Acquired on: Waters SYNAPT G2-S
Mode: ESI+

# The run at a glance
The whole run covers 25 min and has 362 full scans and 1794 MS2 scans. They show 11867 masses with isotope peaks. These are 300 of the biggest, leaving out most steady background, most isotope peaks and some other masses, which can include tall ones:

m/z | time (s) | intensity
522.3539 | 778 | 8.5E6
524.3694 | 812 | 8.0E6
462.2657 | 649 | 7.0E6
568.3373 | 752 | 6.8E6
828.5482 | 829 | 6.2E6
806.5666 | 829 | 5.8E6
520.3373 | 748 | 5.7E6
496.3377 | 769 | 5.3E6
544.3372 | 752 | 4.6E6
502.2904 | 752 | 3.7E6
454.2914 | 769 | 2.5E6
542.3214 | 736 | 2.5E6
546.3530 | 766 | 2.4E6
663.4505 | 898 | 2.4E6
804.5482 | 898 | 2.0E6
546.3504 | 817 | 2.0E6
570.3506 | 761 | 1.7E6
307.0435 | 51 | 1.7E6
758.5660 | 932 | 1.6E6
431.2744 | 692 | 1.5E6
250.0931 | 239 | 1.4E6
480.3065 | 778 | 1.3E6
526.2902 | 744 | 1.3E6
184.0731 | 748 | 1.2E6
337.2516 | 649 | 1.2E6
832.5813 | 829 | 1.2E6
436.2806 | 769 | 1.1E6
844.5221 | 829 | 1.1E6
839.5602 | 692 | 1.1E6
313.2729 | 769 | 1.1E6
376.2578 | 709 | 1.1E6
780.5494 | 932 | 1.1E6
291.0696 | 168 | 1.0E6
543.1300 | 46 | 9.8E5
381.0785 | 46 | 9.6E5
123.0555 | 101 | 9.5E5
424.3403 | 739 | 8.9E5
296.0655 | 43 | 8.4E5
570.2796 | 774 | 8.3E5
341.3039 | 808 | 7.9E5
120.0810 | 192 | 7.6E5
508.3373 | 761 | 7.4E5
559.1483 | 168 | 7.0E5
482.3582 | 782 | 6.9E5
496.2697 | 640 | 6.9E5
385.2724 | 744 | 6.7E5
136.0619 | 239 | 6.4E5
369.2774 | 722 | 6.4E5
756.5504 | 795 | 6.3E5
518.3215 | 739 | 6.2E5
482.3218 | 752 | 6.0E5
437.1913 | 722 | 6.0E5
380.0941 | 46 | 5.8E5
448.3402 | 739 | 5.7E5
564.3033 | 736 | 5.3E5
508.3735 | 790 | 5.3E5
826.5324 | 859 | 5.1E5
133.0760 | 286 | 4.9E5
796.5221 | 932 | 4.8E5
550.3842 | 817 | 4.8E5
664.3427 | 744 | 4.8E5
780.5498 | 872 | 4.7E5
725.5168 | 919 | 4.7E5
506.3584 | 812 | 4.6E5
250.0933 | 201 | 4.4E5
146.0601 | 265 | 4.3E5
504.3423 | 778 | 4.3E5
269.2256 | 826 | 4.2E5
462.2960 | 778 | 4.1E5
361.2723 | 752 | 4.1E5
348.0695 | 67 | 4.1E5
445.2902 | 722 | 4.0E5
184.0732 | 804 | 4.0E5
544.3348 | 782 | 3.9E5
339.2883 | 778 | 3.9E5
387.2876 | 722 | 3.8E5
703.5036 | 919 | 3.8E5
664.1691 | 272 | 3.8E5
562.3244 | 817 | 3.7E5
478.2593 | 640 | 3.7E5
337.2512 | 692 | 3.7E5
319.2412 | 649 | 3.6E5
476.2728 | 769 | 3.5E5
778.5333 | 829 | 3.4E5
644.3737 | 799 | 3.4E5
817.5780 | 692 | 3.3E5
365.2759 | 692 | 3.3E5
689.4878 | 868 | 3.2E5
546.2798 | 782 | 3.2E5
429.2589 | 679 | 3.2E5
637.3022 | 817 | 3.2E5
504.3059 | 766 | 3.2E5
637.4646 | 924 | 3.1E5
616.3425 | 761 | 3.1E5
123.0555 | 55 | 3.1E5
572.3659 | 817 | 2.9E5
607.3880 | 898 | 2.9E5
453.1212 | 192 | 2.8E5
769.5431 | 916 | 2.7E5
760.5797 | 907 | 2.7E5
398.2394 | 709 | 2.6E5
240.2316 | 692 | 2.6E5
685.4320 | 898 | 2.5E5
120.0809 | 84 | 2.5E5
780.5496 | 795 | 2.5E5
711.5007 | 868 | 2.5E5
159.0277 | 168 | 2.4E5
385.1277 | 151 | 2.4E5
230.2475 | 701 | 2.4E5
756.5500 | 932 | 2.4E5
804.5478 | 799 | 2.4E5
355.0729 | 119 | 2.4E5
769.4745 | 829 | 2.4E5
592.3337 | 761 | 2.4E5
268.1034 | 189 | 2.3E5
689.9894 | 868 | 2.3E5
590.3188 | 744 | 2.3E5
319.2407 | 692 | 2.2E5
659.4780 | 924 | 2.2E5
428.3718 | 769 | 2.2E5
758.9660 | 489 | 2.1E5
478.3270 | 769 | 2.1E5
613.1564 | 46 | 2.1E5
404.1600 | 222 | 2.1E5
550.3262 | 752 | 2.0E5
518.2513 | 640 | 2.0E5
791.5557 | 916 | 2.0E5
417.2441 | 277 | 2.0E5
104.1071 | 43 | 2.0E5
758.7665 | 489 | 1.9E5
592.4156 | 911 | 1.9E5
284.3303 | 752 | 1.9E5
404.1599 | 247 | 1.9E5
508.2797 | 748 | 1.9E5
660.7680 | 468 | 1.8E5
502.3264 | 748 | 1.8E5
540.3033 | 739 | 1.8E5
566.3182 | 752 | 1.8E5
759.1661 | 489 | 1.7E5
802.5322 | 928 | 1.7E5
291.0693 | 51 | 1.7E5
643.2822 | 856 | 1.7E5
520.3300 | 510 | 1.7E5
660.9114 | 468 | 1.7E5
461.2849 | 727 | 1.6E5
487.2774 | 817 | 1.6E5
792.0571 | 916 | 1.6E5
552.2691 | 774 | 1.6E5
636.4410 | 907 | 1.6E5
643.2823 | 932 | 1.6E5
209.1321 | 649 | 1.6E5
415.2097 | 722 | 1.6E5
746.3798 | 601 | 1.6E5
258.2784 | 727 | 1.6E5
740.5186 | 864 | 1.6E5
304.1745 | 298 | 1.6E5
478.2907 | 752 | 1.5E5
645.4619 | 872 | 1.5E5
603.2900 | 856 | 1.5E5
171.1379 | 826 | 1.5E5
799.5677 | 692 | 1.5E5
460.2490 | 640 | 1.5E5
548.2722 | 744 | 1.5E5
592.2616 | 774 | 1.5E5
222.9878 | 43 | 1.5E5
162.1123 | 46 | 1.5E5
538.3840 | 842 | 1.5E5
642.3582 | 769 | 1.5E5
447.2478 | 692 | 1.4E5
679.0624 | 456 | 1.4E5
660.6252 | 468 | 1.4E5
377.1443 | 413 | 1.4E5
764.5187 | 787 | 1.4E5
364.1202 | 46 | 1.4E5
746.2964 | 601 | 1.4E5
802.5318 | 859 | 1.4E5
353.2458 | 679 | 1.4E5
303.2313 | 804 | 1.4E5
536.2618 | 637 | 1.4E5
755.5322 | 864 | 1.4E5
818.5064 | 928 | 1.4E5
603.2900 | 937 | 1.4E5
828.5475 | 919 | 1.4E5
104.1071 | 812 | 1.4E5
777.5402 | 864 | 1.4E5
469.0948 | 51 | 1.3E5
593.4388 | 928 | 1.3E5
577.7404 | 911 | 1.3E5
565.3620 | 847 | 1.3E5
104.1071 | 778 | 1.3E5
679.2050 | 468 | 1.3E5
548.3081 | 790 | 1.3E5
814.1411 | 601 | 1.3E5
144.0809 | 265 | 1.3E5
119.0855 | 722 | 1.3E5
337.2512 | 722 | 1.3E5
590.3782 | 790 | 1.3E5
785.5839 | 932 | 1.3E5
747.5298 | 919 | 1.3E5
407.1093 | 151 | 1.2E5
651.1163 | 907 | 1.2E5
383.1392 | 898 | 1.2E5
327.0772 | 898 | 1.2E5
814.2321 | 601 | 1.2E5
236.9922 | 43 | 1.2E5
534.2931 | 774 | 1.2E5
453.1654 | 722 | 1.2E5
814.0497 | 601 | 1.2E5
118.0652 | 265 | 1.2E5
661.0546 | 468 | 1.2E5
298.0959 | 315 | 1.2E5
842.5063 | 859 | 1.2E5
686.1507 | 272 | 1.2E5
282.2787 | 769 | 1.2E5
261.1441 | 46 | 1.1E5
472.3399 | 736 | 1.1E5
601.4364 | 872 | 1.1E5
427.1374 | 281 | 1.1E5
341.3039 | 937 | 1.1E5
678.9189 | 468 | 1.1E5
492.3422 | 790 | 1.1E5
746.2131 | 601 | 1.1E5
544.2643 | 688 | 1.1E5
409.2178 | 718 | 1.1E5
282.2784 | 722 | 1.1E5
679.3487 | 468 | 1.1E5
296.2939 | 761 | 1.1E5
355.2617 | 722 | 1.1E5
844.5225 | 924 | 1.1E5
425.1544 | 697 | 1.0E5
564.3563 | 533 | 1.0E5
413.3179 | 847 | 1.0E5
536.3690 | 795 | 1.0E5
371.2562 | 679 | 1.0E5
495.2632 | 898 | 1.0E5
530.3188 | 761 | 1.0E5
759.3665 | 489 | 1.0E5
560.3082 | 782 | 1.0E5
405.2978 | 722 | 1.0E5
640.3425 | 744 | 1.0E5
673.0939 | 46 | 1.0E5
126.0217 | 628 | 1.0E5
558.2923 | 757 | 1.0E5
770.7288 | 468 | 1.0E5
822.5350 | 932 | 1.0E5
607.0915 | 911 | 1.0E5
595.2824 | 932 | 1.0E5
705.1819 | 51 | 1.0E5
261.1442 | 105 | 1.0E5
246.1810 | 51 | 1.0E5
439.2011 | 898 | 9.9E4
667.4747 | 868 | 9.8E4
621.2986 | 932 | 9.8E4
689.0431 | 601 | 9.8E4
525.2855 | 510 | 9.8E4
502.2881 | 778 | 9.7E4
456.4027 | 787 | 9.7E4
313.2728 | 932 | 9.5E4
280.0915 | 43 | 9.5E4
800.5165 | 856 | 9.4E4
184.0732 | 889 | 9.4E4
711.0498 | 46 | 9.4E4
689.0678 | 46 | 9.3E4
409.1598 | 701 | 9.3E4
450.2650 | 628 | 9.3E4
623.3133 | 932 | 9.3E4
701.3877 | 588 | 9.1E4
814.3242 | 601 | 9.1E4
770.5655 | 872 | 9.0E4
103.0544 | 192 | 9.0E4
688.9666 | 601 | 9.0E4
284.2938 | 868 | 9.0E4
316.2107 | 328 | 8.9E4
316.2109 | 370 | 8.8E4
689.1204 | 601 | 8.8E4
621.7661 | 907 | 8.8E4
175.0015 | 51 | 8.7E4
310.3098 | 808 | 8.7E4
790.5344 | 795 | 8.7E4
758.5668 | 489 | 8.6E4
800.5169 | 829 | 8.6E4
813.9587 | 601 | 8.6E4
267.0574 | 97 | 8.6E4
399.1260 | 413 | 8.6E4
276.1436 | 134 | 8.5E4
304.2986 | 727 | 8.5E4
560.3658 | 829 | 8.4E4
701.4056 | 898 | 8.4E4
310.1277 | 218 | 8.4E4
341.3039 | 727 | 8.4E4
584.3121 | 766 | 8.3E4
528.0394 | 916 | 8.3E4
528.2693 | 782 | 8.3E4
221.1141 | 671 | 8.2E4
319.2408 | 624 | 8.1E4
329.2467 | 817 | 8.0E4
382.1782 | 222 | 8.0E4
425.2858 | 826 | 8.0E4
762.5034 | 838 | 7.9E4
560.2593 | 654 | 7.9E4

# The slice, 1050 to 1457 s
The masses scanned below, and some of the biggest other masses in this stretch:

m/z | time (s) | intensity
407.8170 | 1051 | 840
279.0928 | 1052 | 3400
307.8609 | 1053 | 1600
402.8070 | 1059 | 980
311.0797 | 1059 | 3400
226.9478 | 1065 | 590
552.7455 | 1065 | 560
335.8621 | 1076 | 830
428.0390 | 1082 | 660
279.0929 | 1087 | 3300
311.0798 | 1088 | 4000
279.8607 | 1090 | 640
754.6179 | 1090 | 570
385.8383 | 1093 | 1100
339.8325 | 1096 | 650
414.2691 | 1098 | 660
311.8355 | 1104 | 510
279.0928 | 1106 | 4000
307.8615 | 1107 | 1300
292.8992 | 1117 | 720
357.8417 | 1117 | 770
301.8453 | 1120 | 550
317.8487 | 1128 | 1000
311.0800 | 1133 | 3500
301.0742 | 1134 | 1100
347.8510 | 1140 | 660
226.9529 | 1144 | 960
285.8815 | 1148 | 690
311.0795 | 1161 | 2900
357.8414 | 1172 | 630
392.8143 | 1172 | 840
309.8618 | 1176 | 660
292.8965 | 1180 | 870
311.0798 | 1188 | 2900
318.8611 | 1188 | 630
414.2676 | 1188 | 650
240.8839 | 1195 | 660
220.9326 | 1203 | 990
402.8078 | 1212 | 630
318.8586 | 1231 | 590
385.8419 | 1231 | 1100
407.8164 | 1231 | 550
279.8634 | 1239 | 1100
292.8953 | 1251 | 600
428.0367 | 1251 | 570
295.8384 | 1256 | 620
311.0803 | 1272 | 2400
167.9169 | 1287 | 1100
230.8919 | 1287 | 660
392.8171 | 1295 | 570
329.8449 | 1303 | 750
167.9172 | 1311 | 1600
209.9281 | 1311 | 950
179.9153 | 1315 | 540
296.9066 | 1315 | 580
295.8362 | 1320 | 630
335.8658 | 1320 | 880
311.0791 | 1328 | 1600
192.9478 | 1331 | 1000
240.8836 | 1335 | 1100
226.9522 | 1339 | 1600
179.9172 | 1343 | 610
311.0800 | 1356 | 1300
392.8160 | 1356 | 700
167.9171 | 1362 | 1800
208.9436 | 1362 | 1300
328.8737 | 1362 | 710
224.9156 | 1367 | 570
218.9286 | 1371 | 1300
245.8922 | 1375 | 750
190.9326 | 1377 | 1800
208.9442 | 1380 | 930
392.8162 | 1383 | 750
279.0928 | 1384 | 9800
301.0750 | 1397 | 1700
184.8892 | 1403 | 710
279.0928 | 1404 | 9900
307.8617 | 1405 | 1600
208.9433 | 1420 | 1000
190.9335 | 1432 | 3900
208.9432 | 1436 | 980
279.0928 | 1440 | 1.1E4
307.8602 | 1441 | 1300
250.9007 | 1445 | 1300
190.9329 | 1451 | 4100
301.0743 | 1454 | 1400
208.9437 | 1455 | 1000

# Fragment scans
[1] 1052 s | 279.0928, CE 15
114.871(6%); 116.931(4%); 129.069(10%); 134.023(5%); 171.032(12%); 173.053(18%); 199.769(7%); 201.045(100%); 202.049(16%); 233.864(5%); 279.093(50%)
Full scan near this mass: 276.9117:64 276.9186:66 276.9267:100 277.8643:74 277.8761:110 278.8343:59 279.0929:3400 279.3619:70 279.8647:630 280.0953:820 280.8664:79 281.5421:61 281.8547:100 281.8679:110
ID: Ion formula C18H16OP+; adduct and structure open. A better scan would help confirm this.

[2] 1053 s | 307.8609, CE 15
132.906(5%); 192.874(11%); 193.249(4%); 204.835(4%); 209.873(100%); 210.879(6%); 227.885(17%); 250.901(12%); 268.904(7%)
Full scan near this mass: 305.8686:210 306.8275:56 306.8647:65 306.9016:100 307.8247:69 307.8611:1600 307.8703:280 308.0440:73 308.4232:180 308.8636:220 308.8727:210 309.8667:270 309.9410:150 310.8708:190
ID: Reads as inorganic or metal-containing ion. A better scan would help confirm this. (p = 0.78)

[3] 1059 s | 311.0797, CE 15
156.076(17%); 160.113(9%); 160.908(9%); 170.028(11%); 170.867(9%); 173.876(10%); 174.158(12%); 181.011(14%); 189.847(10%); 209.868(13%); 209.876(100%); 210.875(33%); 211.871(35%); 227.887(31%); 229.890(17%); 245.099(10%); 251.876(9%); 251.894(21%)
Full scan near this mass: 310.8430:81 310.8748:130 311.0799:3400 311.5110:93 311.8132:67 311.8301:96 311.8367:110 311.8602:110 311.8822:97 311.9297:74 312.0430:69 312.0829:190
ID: Ion formula probably C12H15N4O4S+. Some main peaks are unassigned, so the spectrum may be mixed.

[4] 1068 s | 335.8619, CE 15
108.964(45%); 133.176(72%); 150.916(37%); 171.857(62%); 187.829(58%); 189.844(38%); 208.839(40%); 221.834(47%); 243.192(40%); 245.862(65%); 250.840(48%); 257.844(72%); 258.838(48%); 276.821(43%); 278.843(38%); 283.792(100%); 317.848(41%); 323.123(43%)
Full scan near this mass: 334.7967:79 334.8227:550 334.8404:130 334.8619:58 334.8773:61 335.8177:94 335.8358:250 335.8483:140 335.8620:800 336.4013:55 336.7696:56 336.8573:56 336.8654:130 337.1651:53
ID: No confident formula. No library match. The spectrum may be mixed.

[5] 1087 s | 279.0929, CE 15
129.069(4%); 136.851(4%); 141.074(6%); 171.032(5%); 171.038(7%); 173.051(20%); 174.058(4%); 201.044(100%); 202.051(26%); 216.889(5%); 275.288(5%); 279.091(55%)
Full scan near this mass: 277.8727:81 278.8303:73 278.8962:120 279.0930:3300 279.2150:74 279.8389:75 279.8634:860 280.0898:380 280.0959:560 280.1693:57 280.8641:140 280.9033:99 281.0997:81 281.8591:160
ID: Ion formula probably C18H16OP+. A better scan would help confirm this.

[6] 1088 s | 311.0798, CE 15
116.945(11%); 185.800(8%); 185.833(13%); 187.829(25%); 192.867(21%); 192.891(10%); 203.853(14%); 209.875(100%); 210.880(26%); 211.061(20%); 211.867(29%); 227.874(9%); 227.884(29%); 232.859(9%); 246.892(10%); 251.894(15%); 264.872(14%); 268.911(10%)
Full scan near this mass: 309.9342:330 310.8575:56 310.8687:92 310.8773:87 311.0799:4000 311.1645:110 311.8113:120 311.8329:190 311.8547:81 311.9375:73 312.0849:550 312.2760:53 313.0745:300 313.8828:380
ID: Ion formula probably C12H15N4O4S+. A better scan would help confirm this. Some main peaks are unassigned, so the spectrum may be mixed.

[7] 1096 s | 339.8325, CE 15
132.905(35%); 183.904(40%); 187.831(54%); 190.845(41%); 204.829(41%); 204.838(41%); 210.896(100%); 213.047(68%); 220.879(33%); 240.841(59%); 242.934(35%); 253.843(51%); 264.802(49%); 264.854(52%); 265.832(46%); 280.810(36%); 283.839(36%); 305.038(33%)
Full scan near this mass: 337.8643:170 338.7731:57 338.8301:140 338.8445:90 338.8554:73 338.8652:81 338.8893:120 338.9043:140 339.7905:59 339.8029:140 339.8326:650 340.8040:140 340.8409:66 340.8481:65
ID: Losses from the precursor: C2H5NO2 to 264.802. No confident formula. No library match. The spectrum may be mixed.

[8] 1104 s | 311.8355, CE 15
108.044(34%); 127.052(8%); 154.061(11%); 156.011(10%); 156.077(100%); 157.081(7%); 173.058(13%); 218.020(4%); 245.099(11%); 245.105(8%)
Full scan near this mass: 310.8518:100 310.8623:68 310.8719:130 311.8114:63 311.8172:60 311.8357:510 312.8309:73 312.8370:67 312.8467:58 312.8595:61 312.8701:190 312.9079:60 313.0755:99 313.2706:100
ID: No confident formula. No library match. The spectrum may be mixed.

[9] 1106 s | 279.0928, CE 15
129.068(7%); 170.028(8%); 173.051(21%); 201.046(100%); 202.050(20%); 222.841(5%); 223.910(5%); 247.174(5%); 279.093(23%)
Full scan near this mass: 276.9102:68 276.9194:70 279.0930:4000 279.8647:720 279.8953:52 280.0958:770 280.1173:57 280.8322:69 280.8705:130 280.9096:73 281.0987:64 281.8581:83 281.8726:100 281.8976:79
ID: Tentatively Triphenylphosphine oxide, O=P(c1ccccc1)(c1ccccc1)c1ccccc1 (C18H15OP, [M+H]+). (p = 0.54). Likely class: Benzene and substituted derivatives. A better scan would help confirm this.
Ranked candidates for C18H15OP [M+H]+: Triphenylphosphine oxide, O=P(c1ccccc1)(c1ccccc1)c1ccccc1: 54%; none of these: 46%

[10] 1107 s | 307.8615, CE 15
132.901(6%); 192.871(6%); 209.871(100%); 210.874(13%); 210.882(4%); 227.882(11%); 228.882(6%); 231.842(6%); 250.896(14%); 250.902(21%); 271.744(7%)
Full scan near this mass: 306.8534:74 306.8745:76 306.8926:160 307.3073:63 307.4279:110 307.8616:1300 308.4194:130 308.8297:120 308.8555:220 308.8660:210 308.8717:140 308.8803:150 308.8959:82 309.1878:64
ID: Reads as inorganic or metal-containing ion. (p = 0.80)

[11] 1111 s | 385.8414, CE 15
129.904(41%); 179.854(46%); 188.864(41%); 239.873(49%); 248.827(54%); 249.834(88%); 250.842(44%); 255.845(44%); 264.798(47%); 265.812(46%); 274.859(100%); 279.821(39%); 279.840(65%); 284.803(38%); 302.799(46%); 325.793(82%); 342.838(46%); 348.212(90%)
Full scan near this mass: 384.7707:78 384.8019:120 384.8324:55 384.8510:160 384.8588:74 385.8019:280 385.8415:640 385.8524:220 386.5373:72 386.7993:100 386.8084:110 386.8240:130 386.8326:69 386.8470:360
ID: Losses from the precursor: HNCO to 342.838. No confident formula. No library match. The spectrum may be mixed.

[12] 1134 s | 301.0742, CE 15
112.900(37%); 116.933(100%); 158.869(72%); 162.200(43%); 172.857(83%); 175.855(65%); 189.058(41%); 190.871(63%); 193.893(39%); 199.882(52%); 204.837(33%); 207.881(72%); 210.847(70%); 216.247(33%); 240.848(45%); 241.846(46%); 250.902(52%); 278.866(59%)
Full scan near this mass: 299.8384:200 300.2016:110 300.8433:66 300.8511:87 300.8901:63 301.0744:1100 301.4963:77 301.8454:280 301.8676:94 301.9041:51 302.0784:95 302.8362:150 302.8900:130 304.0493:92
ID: Ion formula C18H15NaOP+; adduct and structure open. This ion alone may not settle the call. Some main peaks are unassigned, so the spectrum may be mixed.

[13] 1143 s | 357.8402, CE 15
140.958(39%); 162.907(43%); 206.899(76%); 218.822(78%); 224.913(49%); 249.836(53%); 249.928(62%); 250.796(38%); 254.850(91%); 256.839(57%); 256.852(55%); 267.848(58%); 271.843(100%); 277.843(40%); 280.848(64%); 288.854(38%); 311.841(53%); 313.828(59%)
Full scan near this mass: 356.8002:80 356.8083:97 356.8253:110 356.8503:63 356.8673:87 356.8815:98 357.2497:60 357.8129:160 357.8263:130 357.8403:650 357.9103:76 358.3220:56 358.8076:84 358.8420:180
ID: Losses from the precursor: C3H2O3 to 271.843. No confident formula. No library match. The spectrum may be mixed.

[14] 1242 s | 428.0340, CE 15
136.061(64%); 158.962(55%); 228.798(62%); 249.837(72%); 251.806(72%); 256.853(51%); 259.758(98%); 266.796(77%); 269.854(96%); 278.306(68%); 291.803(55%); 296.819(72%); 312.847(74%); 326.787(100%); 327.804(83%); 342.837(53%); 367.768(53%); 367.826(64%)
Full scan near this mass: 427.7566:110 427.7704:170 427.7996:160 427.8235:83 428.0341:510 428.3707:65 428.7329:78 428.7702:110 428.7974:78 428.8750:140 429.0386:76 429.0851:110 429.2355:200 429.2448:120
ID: Ion formula probably C10H16N5O10P2+. Some main peaks are unassigned, so the spectrum may be mixed. The spectrum may be mixed.

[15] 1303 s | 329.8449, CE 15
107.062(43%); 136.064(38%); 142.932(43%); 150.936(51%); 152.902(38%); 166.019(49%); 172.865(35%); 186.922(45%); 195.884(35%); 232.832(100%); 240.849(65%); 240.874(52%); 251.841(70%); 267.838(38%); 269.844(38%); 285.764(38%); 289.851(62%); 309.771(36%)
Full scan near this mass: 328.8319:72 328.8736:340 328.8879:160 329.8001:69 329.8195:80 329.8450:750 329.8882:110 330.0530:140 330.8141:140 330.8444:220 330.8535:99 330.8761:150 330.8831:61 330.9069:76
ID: No confident formula. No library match. The spectrum may be mixed.

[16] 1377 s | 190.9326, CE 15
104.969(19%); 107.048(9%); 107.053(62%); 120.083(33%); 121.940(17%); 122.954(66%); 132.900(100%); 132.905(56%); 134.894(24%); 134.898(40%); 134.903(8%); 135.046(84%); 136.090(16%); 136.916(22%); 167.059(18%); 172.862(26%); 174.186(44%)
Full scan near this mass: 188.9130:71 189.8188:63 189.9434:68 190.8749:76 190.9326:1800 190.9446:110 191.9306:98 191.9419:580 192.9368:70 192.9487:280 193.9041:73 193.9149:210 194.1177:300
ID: Reads as inorganic or metal-containing ion. A better scan would help confirm this. (p = 0.78)

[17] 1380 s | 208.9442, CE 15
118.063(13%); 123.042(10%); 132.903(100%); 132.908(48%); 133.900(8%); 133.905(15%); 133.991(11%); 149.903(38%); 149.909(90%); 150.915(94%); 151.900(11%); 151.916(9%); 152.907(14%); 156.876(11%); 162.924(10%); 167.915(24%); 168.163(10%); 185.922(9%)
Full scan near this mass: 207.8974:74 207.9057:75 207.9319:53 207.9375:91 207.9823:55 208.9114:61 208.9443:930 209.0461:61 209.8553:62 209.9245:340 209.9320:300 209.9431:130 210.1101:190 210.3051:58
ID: Reads as inorganic or metal-containing ion. A better scan would help confirm this. (p = 0.77)

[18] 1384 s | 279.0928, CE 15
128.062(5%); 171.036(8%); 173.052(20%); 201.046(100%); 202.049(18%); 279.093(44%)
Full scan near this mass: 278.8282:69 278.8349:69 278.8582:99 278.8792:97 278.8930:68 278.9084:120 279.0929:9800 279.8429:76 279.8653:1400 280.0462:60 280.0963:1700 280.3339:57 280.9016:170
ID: Losses from the precursor: C6H6 to 201.046. Tentatively Triphenylphosphine oxide, O=P(c1ccccc1)(c1ccccc1)c1ccccc1 (C18H15OP, [M+H]+). (p = 0.58). Likely class: Benzene and substituted derivatives. A better scan would help confirm this.
Ranked candidates for C18H15OP [M+H]+: Triphenylphosphine oxide, O=P(c1ccccc1)(c1ccccc1)c1ccccc1: 58%; none of these: 42%

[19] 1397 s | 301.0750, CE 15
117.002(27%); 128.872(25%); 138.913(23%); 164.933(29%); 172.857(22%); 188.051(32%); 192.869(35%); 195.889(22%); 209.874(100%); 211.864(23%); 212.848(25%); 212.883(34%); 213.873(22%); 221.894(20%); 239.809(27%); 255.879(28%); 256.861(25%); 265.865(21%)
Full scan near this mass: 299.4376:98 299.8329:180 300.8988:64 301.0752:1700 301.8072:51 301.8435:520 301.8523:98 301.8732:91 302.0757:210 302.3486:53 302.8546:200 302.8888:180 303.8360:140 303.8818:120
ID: Ion formula probably C18H15NaOP+. This ion alone may not settle the call. Some main peaks are unassigned, so the spectrum may be mixed.

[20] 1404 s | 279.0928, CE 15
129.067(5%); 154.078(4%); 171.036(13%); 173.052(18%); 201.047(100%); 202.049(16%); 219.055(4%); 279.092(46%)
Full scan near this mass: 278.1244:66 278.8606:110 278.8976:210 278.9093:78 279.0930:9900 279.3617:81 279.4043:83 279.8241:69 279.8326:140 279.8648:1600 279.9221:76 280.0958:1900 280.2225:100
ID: Losses from the precursor: C6H6 to 201.047. Tentatively Triphenylphosphine oxide, O=P(c1ccccc1)(c1ccccc1)c1ccccc1 (C18H15OP, [M+H]+). A better scan would help confirm this. (p = 0.69).
Ranked candidates for C18H15OP [M+H]+: Triphenylphosphine oxide, O=P(c1ccccc1)(c1ccccc1)c1ccccc1: 69%; none of these: 31%

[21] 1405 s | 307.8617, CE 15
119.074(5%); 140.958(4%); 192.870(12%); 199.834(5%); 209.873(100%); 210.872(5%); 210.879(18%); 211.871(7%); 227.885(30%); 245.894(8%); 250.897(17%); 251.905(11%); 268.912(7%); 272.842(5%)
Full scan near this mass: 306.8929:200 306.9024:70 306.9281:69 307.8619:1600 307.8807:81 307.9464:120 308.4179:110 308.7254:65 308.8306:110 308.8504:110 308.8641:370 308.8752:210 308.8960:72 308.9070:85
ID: Reads as inorganic or metal-containing ion. (p = 0.80)

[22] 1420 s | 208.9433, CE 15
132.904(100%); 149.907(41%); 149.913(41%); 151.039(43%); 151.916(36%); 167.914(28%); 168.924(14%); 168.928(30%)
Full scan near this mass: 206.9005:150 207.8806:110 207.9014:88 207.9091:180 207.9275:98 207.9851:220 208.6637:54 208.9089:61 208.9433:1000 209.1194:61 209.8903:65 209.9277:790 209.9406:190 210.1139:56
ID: Reads as inorganic or metal-containing ion. A better scan would help confirm this. (p = 0.78)

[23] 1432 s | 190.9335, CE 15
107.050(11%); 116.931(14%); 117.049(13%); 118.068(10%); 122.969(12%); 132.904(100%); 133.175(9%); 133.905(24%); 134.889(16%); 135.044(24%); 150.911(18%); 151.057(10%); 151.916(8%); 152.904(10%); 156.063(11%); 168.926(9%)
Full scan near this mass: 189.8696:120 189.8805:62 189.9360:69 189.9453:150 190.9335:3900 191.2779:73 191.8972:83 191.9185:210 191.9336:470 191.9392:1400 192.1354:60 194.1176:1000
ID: Reads as inorganic or metal-containing ion. A better scan would help confirm this. (p = 0.78)

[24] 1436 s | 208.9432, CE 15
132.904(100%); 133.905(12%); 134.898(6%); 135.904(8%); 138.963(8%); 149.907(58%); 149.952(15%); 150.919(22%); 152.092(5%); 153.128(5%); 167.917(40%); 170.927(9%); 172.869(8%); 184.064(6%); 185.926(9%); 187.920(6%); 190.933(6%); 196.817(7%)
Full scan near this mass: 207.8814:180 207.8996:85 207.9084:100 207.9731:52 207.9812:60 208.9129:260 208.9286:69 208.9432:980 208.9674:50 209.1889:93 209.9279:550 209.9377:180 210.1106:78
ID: Reads as inorganic or metal-containing ion. (p = 0.80)

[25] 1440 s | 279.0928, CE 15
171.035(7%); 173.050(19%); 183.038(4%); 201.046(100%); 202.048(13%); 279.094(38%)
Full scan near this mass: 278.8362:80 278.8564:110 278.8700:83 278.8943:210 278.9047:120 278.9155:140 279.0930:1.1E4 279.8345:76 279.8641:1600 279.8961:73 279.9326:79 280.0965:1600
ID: Tentatively Triphenylphosphine oxide, O=P(c1ccccc1)(c1ccccc1)c1ccccc1 (C18H15OP, [M+H]+). (p = 0.58). Likely class: Benzene and substituted derivatives. A better scan would help confirm this.
Ranked candidates for C18H15OP [M+H]+: Triphenylphosphine oxide, O=P(c1ccccc1)(c1ccccc1)c1ccccc1: 58%; none of these: 42%

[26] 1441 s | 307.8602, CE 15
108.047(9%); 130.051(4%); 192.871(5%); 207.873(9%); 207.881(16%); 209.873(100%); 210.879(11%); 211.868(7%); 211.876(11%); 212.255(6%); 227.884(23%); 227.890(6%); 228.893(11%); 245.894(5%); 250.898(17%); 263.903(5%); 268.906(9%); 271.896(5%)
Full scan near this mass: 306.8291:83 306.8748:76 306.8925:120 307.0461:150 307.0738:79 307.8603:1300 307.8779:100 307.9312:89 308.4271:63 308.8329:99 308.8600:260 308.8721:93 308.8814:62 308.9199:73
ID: Reads as inorganic or metal-containing ion. A better scan would help confirm this. (p = 0.78)

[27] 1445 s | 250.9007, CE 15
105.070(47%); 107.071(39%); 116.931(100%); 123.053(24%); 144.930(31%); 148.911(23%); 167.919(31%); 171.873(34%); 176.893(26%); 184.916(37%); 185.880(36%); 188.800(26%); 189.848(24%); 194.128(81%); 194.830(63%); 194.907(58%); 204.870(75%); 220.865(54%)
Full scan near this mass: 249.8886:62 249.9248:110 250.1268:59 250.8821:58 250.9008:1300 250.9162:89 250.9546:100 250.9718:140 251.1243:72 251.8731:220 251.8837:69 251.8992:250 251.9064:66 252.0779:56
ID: No confident formula. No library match.

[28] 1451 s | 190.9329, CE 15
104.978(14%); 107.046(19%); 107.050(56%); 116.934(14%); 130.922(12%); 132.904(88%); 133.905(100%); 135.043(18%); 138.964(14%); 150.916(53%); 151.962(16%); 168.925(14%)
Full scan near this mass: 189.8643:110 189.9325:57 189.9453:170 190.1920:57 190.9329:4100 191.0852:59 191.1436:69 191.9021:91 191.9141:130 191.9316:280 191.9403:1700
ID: Reads as inorganic or metal-containing ion. A better scan would help confirm this. (p = 0.78)

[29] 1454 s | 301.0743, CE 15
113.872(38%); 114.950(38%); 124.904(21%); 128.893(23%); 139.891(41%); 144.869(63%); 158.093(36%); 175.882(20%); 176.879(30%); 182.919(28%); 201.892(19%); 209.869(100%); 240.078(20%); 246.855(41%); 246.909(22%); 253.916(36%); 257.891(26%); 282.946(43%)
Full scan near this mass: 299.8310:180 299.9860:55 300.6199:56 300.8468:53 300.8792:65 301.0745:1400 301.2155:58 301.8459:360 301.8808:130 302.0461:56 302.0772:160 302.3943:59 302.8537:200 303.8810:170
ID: Ion formula probably C18H15NaOP+. This ion alone may not settle the call. Some main peaks are unassigned, so the spectrum may be mixed.

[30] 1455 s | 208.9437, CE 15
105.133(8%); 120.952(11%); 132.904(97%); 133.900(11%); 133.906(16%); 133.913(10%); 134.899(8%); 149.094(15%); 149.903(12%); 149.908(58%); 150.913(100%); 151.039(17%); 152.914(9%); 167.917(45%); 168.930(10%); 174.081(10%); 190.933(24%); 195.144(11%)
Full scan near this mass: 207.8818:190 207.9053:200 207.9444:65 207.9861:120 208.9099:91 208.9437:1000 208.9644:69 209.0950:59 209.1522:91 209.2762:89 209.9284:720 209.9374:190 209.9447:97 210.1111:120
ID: Reads as inorganic or metal-containing ion. A better scan would help confirm this. (p = 0.78) The spectrum may be mixed.

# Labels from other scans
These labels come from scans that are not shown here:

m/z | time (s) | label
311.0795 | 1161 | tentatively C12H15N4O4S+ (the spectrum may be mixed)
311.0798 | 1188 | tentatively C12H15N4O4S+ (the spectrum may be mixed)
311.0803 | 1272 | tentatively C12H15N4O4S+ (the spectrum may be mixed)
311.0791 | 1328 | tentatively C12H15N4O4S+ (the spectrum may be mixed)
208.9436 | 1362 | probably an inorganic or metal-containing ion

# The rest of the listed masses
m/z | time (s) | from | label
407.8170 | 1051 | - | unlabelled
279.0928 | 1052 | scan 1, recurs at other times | probably C18H16OP+ (perhaps background, or a peak's tail)
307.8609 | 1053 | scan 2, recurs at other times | probably an inorganic or metal-containing ion (perhaps background, or a peak's tail)
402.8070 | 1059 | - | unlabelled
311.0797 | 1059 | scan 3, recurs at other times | tentatively C12H15N4O4S+ (the spectrum may be mixed) (perhaps background, or a peak's tail)
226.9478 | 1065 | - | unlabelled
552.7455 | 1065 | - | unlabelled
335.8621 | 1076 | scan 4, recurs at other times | unlabelled (perhaps background, or a peak's tail)
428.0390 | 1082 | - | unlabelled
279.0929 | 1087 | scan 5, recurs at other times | tentatively C18H16OP+ (perhaps background, or a peak's tail)
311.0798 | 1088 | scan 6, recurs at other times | tentatively C12H15N4O4S+ (the spectrum may be mixed) (perhaps background, or a peak's tail)
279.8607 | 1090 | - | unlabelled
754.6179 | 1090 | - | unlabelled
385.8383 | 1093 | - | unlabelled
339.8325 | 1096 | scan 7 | unlabelled
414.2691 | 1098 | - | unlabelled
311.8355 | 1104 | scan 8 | unlabelled
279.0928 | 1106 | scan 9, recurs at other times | tentatively Triphenylphosphine oxide, C18H15OP [M+H]+, usually a lab contaminant (perhaps background, or a peak's tail)
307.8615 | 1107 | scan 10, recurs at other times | probably an inorganic or metal-containing ion (perhaps background, or a peak's tail)
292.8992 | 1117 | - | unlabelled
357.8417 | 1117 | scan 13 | unlabelled
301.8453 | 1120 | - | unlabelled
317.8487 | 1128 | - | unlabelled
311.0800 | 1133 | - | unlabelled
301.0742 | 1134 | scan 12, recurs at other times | probably C18H15NaOP+ (the spectrum may be mixed) (perhaps background, or a peak's tail)
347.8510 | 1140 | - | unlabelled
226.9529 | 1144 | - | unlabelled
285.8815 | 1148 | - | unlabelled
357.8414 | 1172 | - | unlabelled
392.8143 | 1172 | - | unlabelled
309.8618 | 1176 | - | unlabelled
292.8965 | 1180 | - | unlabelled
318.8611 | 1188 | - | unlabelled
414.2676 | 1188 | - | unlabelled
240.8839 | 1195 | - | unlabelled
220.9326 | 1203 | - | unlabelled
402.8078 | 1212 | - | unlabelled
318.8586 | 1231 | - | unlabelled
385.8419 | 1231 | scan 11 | unlabelled
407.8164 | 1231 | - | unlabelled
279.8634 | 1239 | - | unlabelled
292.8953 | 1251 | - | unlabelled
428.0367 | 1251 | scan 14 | tentatively C10H16N5O10P2+ (the spectrum may be mixed)
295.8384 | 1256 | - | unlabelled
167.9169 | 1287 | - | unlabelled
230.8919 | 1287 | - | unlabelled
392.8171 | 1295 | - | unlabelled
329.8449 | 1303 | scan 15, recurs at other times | unlabelled (perhaps background, or a peak's tail)
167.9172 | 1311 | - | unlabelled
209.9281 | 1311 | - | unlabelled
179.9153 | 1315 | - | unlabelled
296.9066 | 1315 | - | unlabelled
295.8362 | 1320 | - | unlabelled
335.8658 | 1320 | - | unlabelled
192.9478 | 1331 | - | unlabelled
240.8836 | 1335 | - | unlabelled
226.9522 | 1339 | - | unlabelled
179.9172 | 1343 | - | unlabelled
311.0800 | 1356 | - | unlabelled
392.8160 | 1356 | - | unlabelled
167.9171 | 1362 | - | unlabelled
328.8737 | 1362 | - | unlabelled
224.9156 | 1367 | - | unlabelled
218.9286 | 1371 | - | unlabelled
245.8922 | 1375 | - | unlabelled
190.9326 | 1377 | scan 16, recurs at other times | probably an inorganic or metal-containing ion (perhaps background, or a peak's tail)
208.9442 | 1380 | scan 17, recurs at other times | probably an inorganic or metal-containing ion (perhaps background, or a peak's tail)
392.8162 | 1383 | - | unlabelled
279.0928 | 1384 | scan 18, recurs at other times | tentatively Triphenylphosphine oxide, C18H15OP [M+H]+, usually a lab contaminant (perhaps background, or a peak's tail)
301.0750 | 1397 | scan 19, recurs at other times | tentatively C18H15NaOP+ (the spectrum may be mixed) (perhaps background, or a peak's tail)
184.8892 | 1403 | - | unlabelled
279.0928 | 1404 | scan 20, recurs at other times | tentatively Triphenylphosphine oxide, C18H15OP [M+H]+, usually a lab contaminant (perhaps background, or a peak's tail)
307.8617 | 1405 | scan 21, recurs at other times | probably an inorganic or metal-containing ion (perhaps background, or a peak's tail)
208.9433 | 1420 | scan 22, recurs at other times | probably an inorganic or metal-containing ion (perhaps background, or a peak's tail)
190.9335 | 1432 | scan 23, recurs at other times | probably an inorganic or metal-containing ion (perhaps background, or a peak's tail)
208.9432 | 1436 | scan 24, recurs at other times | probably an inorganic or metal-containing ion (perhaps background, or a peak's tail)
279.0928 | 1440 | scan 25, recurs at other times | tentatively Triphenylphosphine oxide, C18H15OP [M+H]+, usually a lab contaminant (perhaps background, or a peak's tail)
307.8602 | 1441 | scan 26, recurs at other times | probably an inorganic or metal-containing ion (perhaps background, or a peak's tail)
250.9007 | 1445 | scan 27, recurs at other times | unlabelled (perhaps background, or a peak's tail)
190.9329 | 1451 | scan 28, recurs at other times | probably an inorganic or metal-containing ion (perhaps background, or a peak's tail)
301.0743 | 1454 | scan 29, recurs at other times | tentatively C18H15NaOP+ (the spectrum may be mixed) (perhaps background, or a peak's tail)
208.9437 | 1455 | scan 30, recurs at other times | probably an inorganic or metal-containing ion (perhaps background, or a peak's tail)